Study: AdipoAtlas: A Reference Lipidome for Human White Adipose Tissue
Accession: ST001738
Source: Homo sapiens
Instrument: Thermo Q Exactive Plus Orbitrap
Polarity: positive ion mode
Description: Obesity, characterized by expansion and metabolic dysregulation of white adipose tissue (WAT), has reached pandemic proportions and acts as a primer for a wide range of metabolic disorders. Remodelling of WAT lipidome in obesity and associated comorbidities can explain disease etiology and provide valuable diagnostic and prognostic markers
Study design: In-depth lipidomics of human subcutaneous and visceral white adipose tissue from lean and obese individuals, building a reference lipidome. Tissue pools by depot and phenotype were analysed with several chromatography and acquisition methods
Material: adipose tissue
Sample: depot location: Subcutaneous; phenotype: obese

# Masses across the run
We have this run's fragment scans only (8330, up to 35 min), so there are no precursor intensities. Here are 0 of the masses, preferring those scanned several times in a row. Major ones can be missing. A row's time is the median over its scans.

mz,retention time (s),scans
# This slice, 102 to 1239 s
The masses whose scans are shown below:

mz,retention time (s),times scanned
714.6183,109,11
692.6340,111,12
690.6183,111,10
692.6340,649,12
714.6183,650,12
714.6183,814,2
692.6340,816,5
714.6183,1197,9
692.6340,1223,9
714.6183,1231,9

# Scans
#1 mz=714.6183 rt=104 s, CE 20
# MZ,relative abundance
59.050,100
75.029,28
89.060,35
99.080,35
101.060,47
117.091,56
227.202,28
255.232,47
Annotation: Ion formula probably C47H81NNaO2+. This ion alone may not settle the call.
Assigned peaks: m/z 59.050 C3H7O+; m/z 99.080 C6H11O+; m/z 101.060 C5H9O2+; m/z 117.091 C6H13O2+; m/z 227.202 C14H27O2+; m/z 255.232 C16H31O2+

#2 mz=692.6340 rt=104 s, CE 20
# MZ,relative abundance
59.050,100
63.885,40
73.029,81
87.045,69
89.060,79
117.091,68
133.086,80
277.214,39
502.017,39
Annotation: Ion formula probably C47H82NO2+.
Assigned peaks: m/z 59.050 C3H7O+; m/z 73.029 C3H5O2+; m/z 87.045 C4H7O2+; m/z 117.091 C6H13O2+; m/z 277.214 C18H29O2+
Ranked candidates for C47H78O2 [M+NH4]+: 6% CCCCCC=CCC=CCC=CCCCCC(=O)OC1CCC2(C)C(=CCC3C2CCC2(C)C(C(C)CCC(CC)C(C)C)CCC32)C1; 5% CCCCCC=CCC=CCC=CCC=CCCCC(=O)OC1CCC2(C)C(CCC3C2CCC2(C)C(C(C)CCCC(C)C)CCC32)C1; 89% something else

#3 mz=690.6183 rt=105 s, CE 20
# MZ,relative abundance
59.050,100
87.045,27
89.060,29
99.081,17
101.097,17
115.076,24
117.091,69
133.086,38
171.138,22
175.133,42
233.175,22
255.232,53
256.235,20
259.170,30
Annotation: Ion formula probably C47H80NO2+. A better scan would help confirm this.
Assigned peaks: m/z 59.050 C3H7O+; m/z 87.045 C4H7O2+; m/z 99.081 C6H11O+; m/z 101.097 C6H13O+; m/z 115.076 C6H11O2+; m/z 117.091 C6H13O2+; m/z 171.138 C10H19O2+; m/z 255.232 C16H31O2+; m/z 259.170 C17H23O2+
Ranked candidates for C47H76O2 [M+NH4]+: 23% CCC=CCC=CCC=CCC=CCCCCCC(=O)OC1CCC2(C)C(=CCC3C2CCC2(C)C(C(C)CCC(C)C(C)C)CCC32)C1; 8% SE 29:1/18:4, CCC=CCC=CCC=CCC=CCCCCC(=O)OC1CCC2(C)C(=CCC3C2CCC2(C)C(C(C)CCC(CC)C(C)C)CCC32)C1; 69% something else

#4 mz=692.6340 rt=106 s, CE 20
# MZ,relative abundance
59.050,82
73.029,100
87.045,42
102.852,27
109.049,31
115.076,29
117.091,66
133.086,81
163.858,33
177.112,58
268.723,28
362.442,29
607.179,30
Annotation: Likely the lipid CE 20:3 (C47H78O2, [M+NH4]+). A better scan would help confirm this.
Assigned peaks: m/z 59.050 C3H7O+; m/z 73.029 C3H5O2+; m/z 87.045 C4H7O2+; m/z 115.076 C6H11O2+; m/z 117.091 C6H13O2+

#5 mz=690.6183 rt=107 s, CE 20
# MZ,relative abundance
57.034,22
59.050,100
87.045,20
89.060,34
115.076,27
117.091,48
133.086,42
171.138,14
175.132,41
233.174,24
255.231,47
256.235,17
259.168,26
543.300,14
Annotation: Ion formula probably C47H80NO2+. A better scan would help confirm this.
Assigned peaks: m/z 57.034 C3H5O+; m/z 59.050 C3H7O+; m/z 87.045 C4H7O2+; m/z 115.076 C6H11O2+; m/z 117.091 C6H13O2+; m/z 171.138 C10H19O2+; m/z 255.231 C16H31O2+; m/z 259.168 C17H23O2+
Ranked candidates for C47H76O2 [M+NH4]+: 23% CCC=CCC=CCC=CCC=CCCCCCC(=O)OC1CCC2(C)C(=CCC3C2CCC2(C)C(C(C)CCC(C)C(C)C)CCC32)C1; 8% SE 29:1/18:4, CCC=CCC=CCC=CCC=CCCCCC(=O)OC1CCC2(C)C(=CCC3C2CCC2(C)C(C(C)CCC(CC)C(C)C)CCC32)C1; 69% something else

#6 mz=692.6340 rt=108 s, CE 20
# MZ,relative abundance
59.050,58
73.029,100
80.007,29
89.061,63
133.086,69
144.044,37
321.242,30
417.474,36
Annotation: Ion formula probably C47H82NO2+.
Assigned peaks: m/z 59.050 C3H7O+; m/z 73.029 C3H5O2+

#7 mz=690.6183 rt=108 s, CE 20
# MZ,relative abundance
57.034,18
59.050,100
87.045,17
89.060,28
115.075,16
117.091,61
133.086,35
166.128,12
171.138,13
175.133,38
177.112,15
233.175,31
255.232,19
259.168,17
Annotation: Ion formula probably C47H80NO2+. A better scan would help confirm this.
Assigned peaks: m/z 57.034 C3H5O+; m/z 59.050 C3H7O+; m/z 87.045 C4H7O2+; m/z 115.075 C6H11O2+; m/z 117.091 C6H13O2+; m/z 171.138 C10H19O2+; m/z 255.232 C16H31O2+; m/z 259.168 C17H23O2+

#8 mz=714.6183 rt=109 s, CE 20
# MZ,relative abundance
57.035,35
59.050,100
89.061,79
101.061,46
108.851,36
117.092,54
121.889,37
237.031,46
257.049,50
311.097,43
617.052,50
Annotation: Ion formula probably C47H81NNaO2+. This ion alone may not settle the call.
Assigned peaks: m/z 57.035 C3H5O+; m/z 59.050 C3H7O+; m/z 101.061 C5H9O2+; m/z 117.092 C6H13O2+

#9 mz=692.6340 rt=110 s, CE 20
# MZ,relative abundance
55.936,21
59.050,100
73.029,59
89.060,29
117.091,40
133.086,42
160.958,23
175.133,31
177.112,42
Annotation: Ion formula probably C47H82NO2+.
Assigned peaks: m/z 59.050 C3H7O+; m/z 73.029 C3H5O2+; m/z 117.091 C6H13O2+
Ranked candidates for C47H78O2 [M+NH4]+: 6% CCCCCC=CCC=CCC=CCCCCC(=O)OC1CCC2(C)C(=CCC3C2CCC2(C)C(C(C)CCC(CC)C(C)C)CCC32)C1; 5% CCCCCC=CCC=CCC=CCC=CCCCC(=O)OC1CCC2(C)C(CCC3C2CCC2(C)C(C(C)CCCC(C)C)CCC32)C1; 89% something else

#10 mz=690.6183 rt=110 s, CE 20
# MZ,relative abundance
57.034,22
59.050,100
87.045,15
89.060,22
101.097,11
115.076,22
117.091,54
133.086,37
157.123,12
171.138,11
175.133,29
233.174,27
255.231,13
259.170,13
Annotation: Ion formula probably C47H80NO2+. A better scan would help confirm this.
Assigned peaks: m/z 57.034 C3H5O+; m/z 59.050 C3H7O+; m/z 87.045 C4H7O2+; m/z 101.097 C6H13O+; m/z 115.076 C6H11O2+; m/z 117.091 C6H13O2+; m/z 171.138 C10H19O2+; m/z 255.231 C16H31O2+; m/z 259.170 C17H23O2+
Ranked candidates for C47H76O2 [M+NH4]+: 23% CCC=CCC=CCC=CCC=CCCCCCC(=O)OC1CCC2(C)C(=CCC3C2CCC2(C)C(C(C)CCC(C)C(C)C)CCC32)C1; 8% SE 29:1/18:4, CCC=CCC=CCC=CCC=CCCCCC(=O)OC1CCC2(C)C(=CCC3C2CCC2(C)C(C(C)CCC(CC)C(C)C)CCC32)C1; 69% something else

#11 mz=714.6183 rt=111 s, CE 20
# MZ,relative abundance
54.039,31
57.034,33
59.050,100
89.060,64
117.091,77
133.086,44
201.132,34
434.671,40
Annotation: Ion formula probably C47H81NNaO2+. This ion alone may not settle the call.
Assigned peaks: m/z 57.034 C3H5O+; m/z 59.050 C3H7O+; m/z 117.091 C6H13O2+

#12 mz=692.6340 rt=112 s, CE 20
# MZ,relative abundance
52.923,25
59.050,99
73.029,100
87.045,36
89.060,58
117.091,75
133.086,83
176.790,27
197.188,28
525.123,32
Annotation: Ion formula probably C47H82NO2+.
Assigned peaks: m/z 59.050 C3H7O+; m/z 73.029 C3H5O2+; m/z 87.045 C4H7O2+; m/z 117.091 C6H13O2+
Ranked candidates for C47H78O2 [M+NH4]+: 6% CCCCCC=CCC=CCC=CCCCCC(=O)OC1CCC2(C)C(=CCC3C2CCC2(C)C(C(C)CCC(CC)C(C)C)CCC32)C1; 5% CCCCCC=CCC=CCC=CCC=CCCCC(=O)OC1CCC2(C)C(CCC3C2CCC2(C)C(C(C)CCCC(C)C)CCC32)C1; 89% something else

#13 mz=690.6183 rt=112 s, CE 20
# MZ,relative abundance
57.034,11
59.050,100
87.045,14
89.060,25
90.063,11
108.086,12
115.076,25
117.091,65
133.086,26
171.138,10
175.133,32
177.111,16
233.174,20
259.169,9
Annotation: Ion formula probably C47H80NO2+. A better scan would help confirm this.
Assigned peaks: m/z 57.034 C3H5O+; m/z 59.050 C3H7O+; m/z 87.045 C4H7O2+; m/z 115.076 C6H11O2+; m/z 117.091 C6H13O2+; m/z 171.138 C10H19O2+; m/z 259.169 C17H23O2+
Ranked candidates for C47H76O2 [M+NH4]+: 23% CCC=CCC=CCC=CCC=CCCCCCC(=O)OC1CCC2(C)C(=CCC3C2CCC2(C)C(C(C)CCC(C)C(C)C)CCC32)C1; 8% SE 29:1/18:4, CCC=CCC=CCC=CCC=CCCCCC(=O)OC1CCC2(C)C(=CCC3C2CCC2(C)C(C(C)CCC(CC)C(C)C)CCC32)C1; 69% something else

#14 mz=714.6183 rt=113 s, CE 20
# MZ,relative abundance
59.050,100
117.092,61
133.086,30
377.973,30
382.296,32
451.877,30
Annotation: Ion formula probably C47H81NNaO2+. This ion alone may not settle the call.
Assigned peaks: m/z 59.050 C3H7O+; m/z 117.092 C6H13O2+

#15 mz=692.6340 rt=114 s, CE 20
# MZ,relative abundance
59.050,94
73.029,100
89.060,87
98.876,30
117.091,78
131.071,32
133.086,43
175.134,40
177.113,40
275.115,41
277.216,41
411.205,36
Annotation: C47H82NO2+; most likely C47H78O2 as [M+NH4]+. No structure assigned.
Assigned peaks: m/z 59.050 C3H7O+; m/z 73.029 C3H5O2+; m/z 117.091 C6H13O2+; m/z 277.216 C18H29O2+

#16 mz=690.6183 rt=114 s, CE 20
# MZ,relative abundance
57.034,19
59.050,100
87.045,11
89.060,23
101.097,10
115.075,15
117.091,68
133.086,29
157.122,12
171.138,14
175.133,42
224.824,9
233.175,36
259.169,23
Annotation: Ion formula probably C47H80NO2+. A better scan would help confirm this.
Assigned peaks: m/z 57.034 C3H5O+; m/z 59.050 C3H7O+; m/z 87.045 C4H7O2+; m/z 101.097 C6H13O+; m/z 115.075 C6H11O2+; m/z 117.091 C6H13O2+; m/z 171.138 C10H19O2+; m/z 259.169 C17H23O2+

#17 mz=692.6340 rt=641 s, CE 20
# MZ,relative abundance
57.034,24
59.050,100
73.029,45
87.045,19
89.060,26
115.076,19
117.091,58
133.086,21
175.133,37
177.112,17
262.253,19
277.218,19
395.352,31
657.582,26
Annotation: Ion formula probably C47H82NO2+.
Assigned peaks: m/z 57.034 C3H5O+; m/z 59.050 C3H7O+; m/z 73.029 C3H5O2+; m/z 87.045 C4H7O2+; m/z 115.076 C6H11O2+; m/z 117.091 C6H13O2+; m/z 262.253 C18H32N+; m/z 277.218 C18H29O2+

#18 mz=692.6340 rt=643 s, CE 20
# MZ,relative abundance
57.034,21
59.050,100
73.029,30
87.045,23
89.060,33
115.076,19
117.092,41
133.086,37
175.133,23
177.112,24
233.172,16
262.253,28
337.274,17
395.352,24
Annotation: Ion formula probably C47H82NO2+. A better scan would help confirm this.
Assigned peaks: m/z 57.034 C3H5O+; m/z 59.050 C3H7O+; m/z 73.029 C3H5O2+; m/z 87.045 C4H7O2+; m/z 115.076 C6H11O2+; m/z 117.092 C6H13O2+; m/z 262.253 C18H32N+

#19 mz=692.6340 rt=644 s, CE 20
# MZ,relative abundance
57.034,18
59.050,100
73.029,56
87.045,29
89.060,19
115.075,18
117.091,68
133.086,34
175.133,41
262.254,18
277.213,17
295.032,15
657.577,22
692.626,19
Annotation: Ion formula probably C47H82NO2+.
Assigned peaks: m/z 57.034 C3H5O+; m/z 59.050 C3H7O+; m/z 73.029 C3H5O2+; m/z 87.045 C4H7O2+; m/z 115.075 C6H11O2+; m/z 117.091 C6H13O2+; m/z 262.254 C18H32N+; m/z 692.626 C47H82NO2+ precursor
Ranked candidates for C47H78O2 [M+NH4]+: 6% CCCCCC=CCC=CCC=CCCCCC(=O)OC1CCC2(C)C(=CCC3C2CCC2(C)C(C(C)CCC(CC)C(C)C)CCC32)C1; 5% CCCCCC=CCC=CCC=CCC=CCCCC(=O)OC1CCC2(C)C(CCC3C2CCC2(C)C(C(C)CCCC(C)C)CCC32)C1; 89% something else

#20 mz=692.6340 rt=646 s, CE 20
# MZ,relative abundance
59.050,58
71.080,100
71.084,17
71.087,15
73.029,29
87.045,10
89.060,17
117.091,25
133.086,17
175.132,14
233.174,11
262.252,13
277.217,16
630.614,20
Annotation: Ion formula probably C47H82NO2+.
Assigned peaks: m/z 59.050 C3H7O+; m/z 71.084 C5H11+; m/z 73.029 C3H5O2+; m/z 87.045 C4H7O2+; m/z 117.091 C6H13O2+; m/z 262.252 C18H32N+; m/z 277.217 C18H29O2+
Ranked candidates for C47H78O2 [M+NH4]+: 4% CCC=CCC=CCC=CCCCCCCCCC(=O)OC1CCC2(C)C(=CCC3C2CCC2(C)C(C(C)CCC(C)C(C)C)CCC32)C1; 3% CCCCCC=CCC=CCC=CCCCCC(=O)OC1CCC2(C)C(=CCC3C2CCC2(C)C(C(C)CCC(CC)C(C)C)CCC32)C1; 93% something else

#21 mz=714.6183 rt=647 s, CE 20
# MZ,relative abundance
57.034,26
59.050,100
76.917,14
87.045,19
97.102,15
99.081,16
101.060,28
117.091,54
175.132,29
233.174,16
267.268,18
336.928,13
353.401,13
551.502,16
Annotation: Ion formula probably C47H81NNaO2+. This ion alone may not settle the call.
Assigned peaks: m/z 57.034 C3H5O+; m/z 59.050 C3H7O+; m/z 87.045 C4H7O2+; m/z 97.102 C7H13+; m/z 99.081 C6H11O+; m/z 101.060 C5H9O2+; m/z 117.091 C6H13O2+; m/z 267.268 C18H35O+

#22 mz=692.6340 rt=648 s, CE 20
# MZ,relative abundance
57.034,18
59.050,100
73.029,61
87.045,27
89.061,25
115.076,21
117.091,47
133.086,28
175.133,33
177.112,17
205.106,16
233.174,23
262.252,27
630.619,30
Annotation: Ion formula probably C47H82NO2+.
Assigned peaks: m/z 57.034 C3H5O+; m/z 59.050 C3H7O+; m/z 73.029 C3H5O2+; m/z 87.045 C4H7O2+; m/z 115.076 C6H11O2+; m/z 117.091 C6H13O2+; m/z 262.252 C18H32N+

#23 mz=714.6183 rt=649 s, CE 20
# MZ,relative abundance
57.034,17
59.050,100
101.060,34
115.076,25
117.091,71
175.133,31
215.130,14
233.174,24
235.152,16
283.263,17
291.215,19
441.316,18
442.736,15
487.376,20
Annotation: Ion formula probably C47H81NNaO2+. This ion alone may not settle the call.
Assigned peaks: m/z 57.034 C3H5O+; m/z 59.050 C3H7O+; m/z 101.060 C5H9O2+; m/z 115.076 C6H11O2+; m/z 117.091 C6H13O2+; m/z 283.263 C18H35O2+

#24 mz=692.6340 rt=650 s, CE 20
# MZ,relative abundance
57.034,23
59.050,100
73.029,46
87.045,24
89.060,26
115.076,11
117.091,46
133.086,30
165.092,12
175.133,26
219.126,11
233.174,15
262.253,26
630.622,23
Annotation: Ion formula probably C47H82NO2+.
Assigned peaks: m/z 57.034 C3H5O+; m/z 59.050 C3H7O+; m/z 73.029 C3H5O2+; m/z 87.045 C4H7O2+; m/z 115.076 C6H11O2+; m/z 117.091 C6H13O2+; m/z 165.092 C10H13O2+; m/z 262.253 C18H32N+

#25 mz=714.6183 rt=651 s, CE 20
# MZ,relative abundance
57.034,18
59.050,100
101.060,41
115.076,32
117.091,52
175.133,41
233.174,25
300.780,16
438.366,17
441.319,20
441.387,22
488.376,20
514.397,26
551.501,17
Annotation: Ion formula probably C47H81NNaO2+. This ion alone may not settle the call.
Assigned peaks: m/z 57.034 C3H5O+; m/z 59.050 C3H7O+; m/z 101.060 C5H9O2+; m/z 115.076 C6H11O2+; m/z 117.091 C6H13O2+; m/z 438.366 C28H49NNaO+; m/z 514.397 C34H53NNaO+

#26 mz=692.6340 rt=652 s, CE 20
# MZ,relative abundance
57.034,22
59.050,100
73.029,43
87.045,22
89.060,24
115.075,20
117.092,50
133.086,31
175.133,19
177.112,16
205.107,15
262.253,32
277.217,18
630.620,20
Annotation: Ion formula probably C47H82NO2+.
Assigned peaks: m/z 57.034 C3H5O+; m/z 59.050 C3H7O+; m/z 73.029 C3H5O2+; m/z 87.045 C4H7O2+; m/z 115.075 C6H11O2+; m/z 117.092 C6H13O2+; m/z 262.253 C18H32N+; m/z 277.217 C18H29O2+

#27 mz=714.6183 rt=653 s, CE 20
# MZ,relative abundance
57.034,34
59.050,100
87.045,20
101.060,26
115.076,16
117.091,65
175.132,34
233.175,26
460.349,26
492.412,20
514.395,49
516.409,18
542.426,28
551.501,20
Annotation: Ion formula probably C47H81NNaO2+. This ion alone may not settle the call.
Assigned peaks: m/z 57.034 C3H5O+; m/z 59.050 C3H7O+; m/z 87.045 C4H7O2+; m/z 101.060 C5H9O2+; m/z 115.076 C6H11O2+; m/z 117.091 C6H13O2+

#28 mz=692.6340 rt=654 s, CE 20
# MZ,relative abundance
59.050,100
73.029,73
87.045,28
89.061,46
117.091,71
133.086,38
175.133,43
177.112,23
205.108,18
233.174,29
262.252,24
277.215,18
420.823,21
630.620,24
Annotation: Ion formula probably C47H82NO2+.
Assigned peaks: m/z 59.050 C3H7O+; m/z 73.029 C3H5O2+; m/z 87.045 C4H7O2+; m/z 117.091 C6H13O2+; m/z 262.252 C18H32N+; m/z 277.215 C18H29O2+

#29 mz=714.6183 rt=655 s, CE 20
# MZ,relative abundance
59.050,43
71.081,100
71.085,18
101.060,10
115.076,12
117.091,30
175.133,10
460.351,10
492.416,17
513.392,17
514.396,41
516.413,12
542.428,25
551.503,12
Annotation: Ion formula probably C47H81NNaO2+. This ion alone may not settle the call.
Assigned peaks: m/z 59.050 C3H7O+; m/z 71.085 C5H11+; m/z 101.060 C5H9O2+; m/z 115.076 C6H11O2+; m/z 117.091 C6H13O2+; m/z 460.351 C30H47NNaO+; m/z 516.413 C34H55NNaO+

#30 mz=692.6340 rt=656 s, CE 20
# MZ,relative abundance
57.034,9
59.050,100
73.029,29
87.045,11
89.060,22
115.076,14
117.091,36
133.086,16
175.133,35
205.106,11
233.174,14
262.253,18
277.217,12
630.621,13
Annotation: Ion formula probably C47H82NO2+.
Assigned peaks: m/z 57.034 C3H5O+; m/z 59.050 C3H7O+; m/z 73.029 C3H5O2+; m/z 87.045 C4H7O2+; m/z 115.076 C6H11O2+; m/z 117.091 C6H13O2+; m/z 262.253 C18H32N+; m/z 277.217 C18H29O2+
Ranked candidates for C47H78O2 [M+NH4]+: 6% CCCCCC=CCC=CCC=CCCCCC(=O)OC1CCC2(C)C(=CCC3C2CCC2(C)C(C(C)CCC(CC)C(C)C)CCC32)C1; 5% CCCCCC=CCC=CCC=CCC=CCCCC(=O)OC1CCC2(C)C(CCC3C2CCC2(C)C(C(C)CCCC(C)C)CCC32)C1; 89% something else

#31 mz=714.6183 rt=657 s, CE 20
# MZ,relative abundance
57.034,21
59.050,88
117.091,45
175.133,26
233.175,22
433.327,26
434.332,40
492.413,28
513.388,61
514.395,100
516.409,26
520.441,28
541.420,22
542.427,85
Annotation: Ion formula probably C47H81NNaO2+. This ion alone may not settle the call.

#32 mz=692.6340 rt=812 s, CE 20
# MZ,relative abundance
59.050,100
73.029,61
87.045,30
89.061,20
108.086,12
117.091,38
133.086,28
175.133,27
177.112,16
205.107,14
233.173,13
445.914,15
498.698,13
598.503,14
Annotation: Ion formula probably C47H82NO2+.
Assigned peaks: m/z 59.050 C3H7O+; m/z 73.029 C3H5O2+; m/z 87.045 C4H7O2+; m/z 117.091 C6H13O2+
Ranked candidates for C47H78O2 [M+NH4]+: 6% CCCCCC=CCC=CCC=CCCCCC(=O)OC1CCC2(C)C(=CCC3C2CCC2(C)C(C(C)CCC(CC)C(C)C)CCC32)C1; 5% CCCCCC=CCC=CCC=CCC=CCCCC(=O)OC1CCC2(C)C(CCC3C2CCC2(C)C(C(C)CCCC(C)C)CCC32)C1; 89% something else

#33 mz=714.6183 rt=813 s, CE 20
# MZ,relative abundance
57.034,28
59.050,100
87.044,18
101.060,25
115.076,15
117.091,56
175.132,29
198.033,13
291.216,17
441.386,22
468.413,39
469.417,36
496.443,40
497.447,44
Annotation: Ion formula probably C47H81NNaO2+. This ion alone may not settle the call.
Assigned peaks: m/z 57.034 C3H5O+; m/z 59.050 C3H7O+; m/z 87.044 C4H7O2+; m/z 101.060 C5H9O2+; m/z 115.076 C6H11O2+; m/z 117.091 C6H13O2+

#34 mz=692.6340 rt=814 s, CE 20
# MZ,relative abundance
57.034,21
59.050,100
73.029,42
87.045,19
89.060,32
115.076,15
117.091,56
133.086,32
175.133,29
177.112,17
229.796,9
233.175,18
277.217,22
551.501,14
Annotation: Ion formula probably C47H82NO2+.
Assigned peaks: m/z 57.034 C3H5O+; m/z 59.050 C3H7O+; m/z 73.029 C3H5O2+; m/z 87.045 C4H7O2+; m/z 115.076 C6H11O2+; m/z 117.091 C6H13O2+; m/z 277.217 C18H29O2+
Ranked candidates for C47H78O2 [M+NH4]+: 6% CCCCCC=CCC=CCC=CCCCCC(=O)OC1CCC2(C)C(=CCC3C2CCC2(C)C(C(C)CCC(CC)C(C)C)CCC32)C1; 5% CCCCCC=CCC=CCC=CCC=CCCCC(=O)OC1CCC2(C)C(CCC3C2CCC2(C)C(C(C)CCCC(C)C)CCC32)C1; 89% something else

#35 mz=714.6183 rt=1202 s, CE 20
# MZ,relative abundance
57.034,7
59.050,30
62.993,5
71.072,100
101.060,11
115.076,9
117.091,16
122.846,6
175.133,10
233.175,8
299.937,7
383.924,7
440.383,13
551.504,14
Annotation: Ion formula probably C47H81NNaO2+. This ion alone may not settle the call.
Assigned peaks: m/z 57.034 C3H5O+; m/z 59.050 C3H7O+; m/z 101.060 C5H9O2+; m/z 115.076 C6H11O2+; m/z 117.091 C6H13O2+; m/z 440.383 C28H51NNaO+

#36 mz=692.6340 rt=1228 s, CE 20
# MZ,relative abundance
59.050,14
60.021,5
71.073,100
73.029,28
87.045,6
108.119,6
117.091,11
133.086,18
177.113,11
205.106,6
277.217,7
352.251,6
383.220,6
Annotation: Ion formula probably C47H82NO2+. A better scan would help confirm this.
Assigned peaks: m/z 59.050 C3H7O+; m/z 73.029 C3H5O2+; m/z 87.045 C4H7O2+; m/z 117.091 C6H13O2+; m/z 277.217 C18H29O2+

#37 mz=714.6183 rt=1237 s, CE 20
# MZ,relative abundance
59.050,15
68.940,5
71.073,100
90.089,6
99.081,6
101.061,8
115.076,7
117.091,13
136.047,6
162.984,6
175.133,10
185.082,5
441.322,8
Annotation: Ion formula probably C47H81NNaO2+. This ion alone may not settle the call.
Assigned peaks: m/z 59.050 C3H7O+; m/z 99.081 C6H11O+; m/z 101.061 C5H9O2+; m/z 115.076 C6H11O2+; m/z 117.091 C6H13O2+

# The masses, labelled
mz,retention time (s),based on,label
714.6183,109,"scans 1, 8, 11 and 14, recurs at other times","tentatively C47H81NNaO2+ (perhaps background, or a peak's tail)"
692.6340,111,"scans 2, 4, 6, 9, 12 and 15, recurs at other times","likely CE 20:3, C47H78O2 [M+NH4]+ (perhaps background, or a peak's tail)"
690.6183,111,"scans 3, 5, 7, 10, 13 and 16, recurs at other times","tentatively C47H80NO2+ (perhaps background, or a peak's tail)"
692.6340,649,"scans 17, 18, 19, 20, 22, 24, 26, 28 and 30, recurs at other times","tentatively C47H82NO2+ (perhaps background, or a peak's tail)"
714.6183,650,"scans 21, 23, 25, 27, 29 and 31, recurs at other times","tentatively C47H81NNaO2+ (perhaps background, or a peak's tail)"
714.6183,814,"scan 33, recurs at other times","tentatively C47H81NNaO2+ (perhaps background, or a peak's tail)"
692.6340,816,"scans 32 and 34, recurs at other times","tentatively C47H82NO2+ (perhaps background, or a peak's tail)"
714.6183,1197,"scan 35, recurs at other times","tentatively C47H81NNaO2+ (perhaps background, or a peak's tail)"
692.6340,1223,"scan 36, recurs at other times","tentatively C47H82NO2+ (perhaps background, or a peak's tail)"
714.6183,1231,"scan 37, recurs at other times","tentatively C47H81NNaO2+ (perhaps background, or a peak's tail)"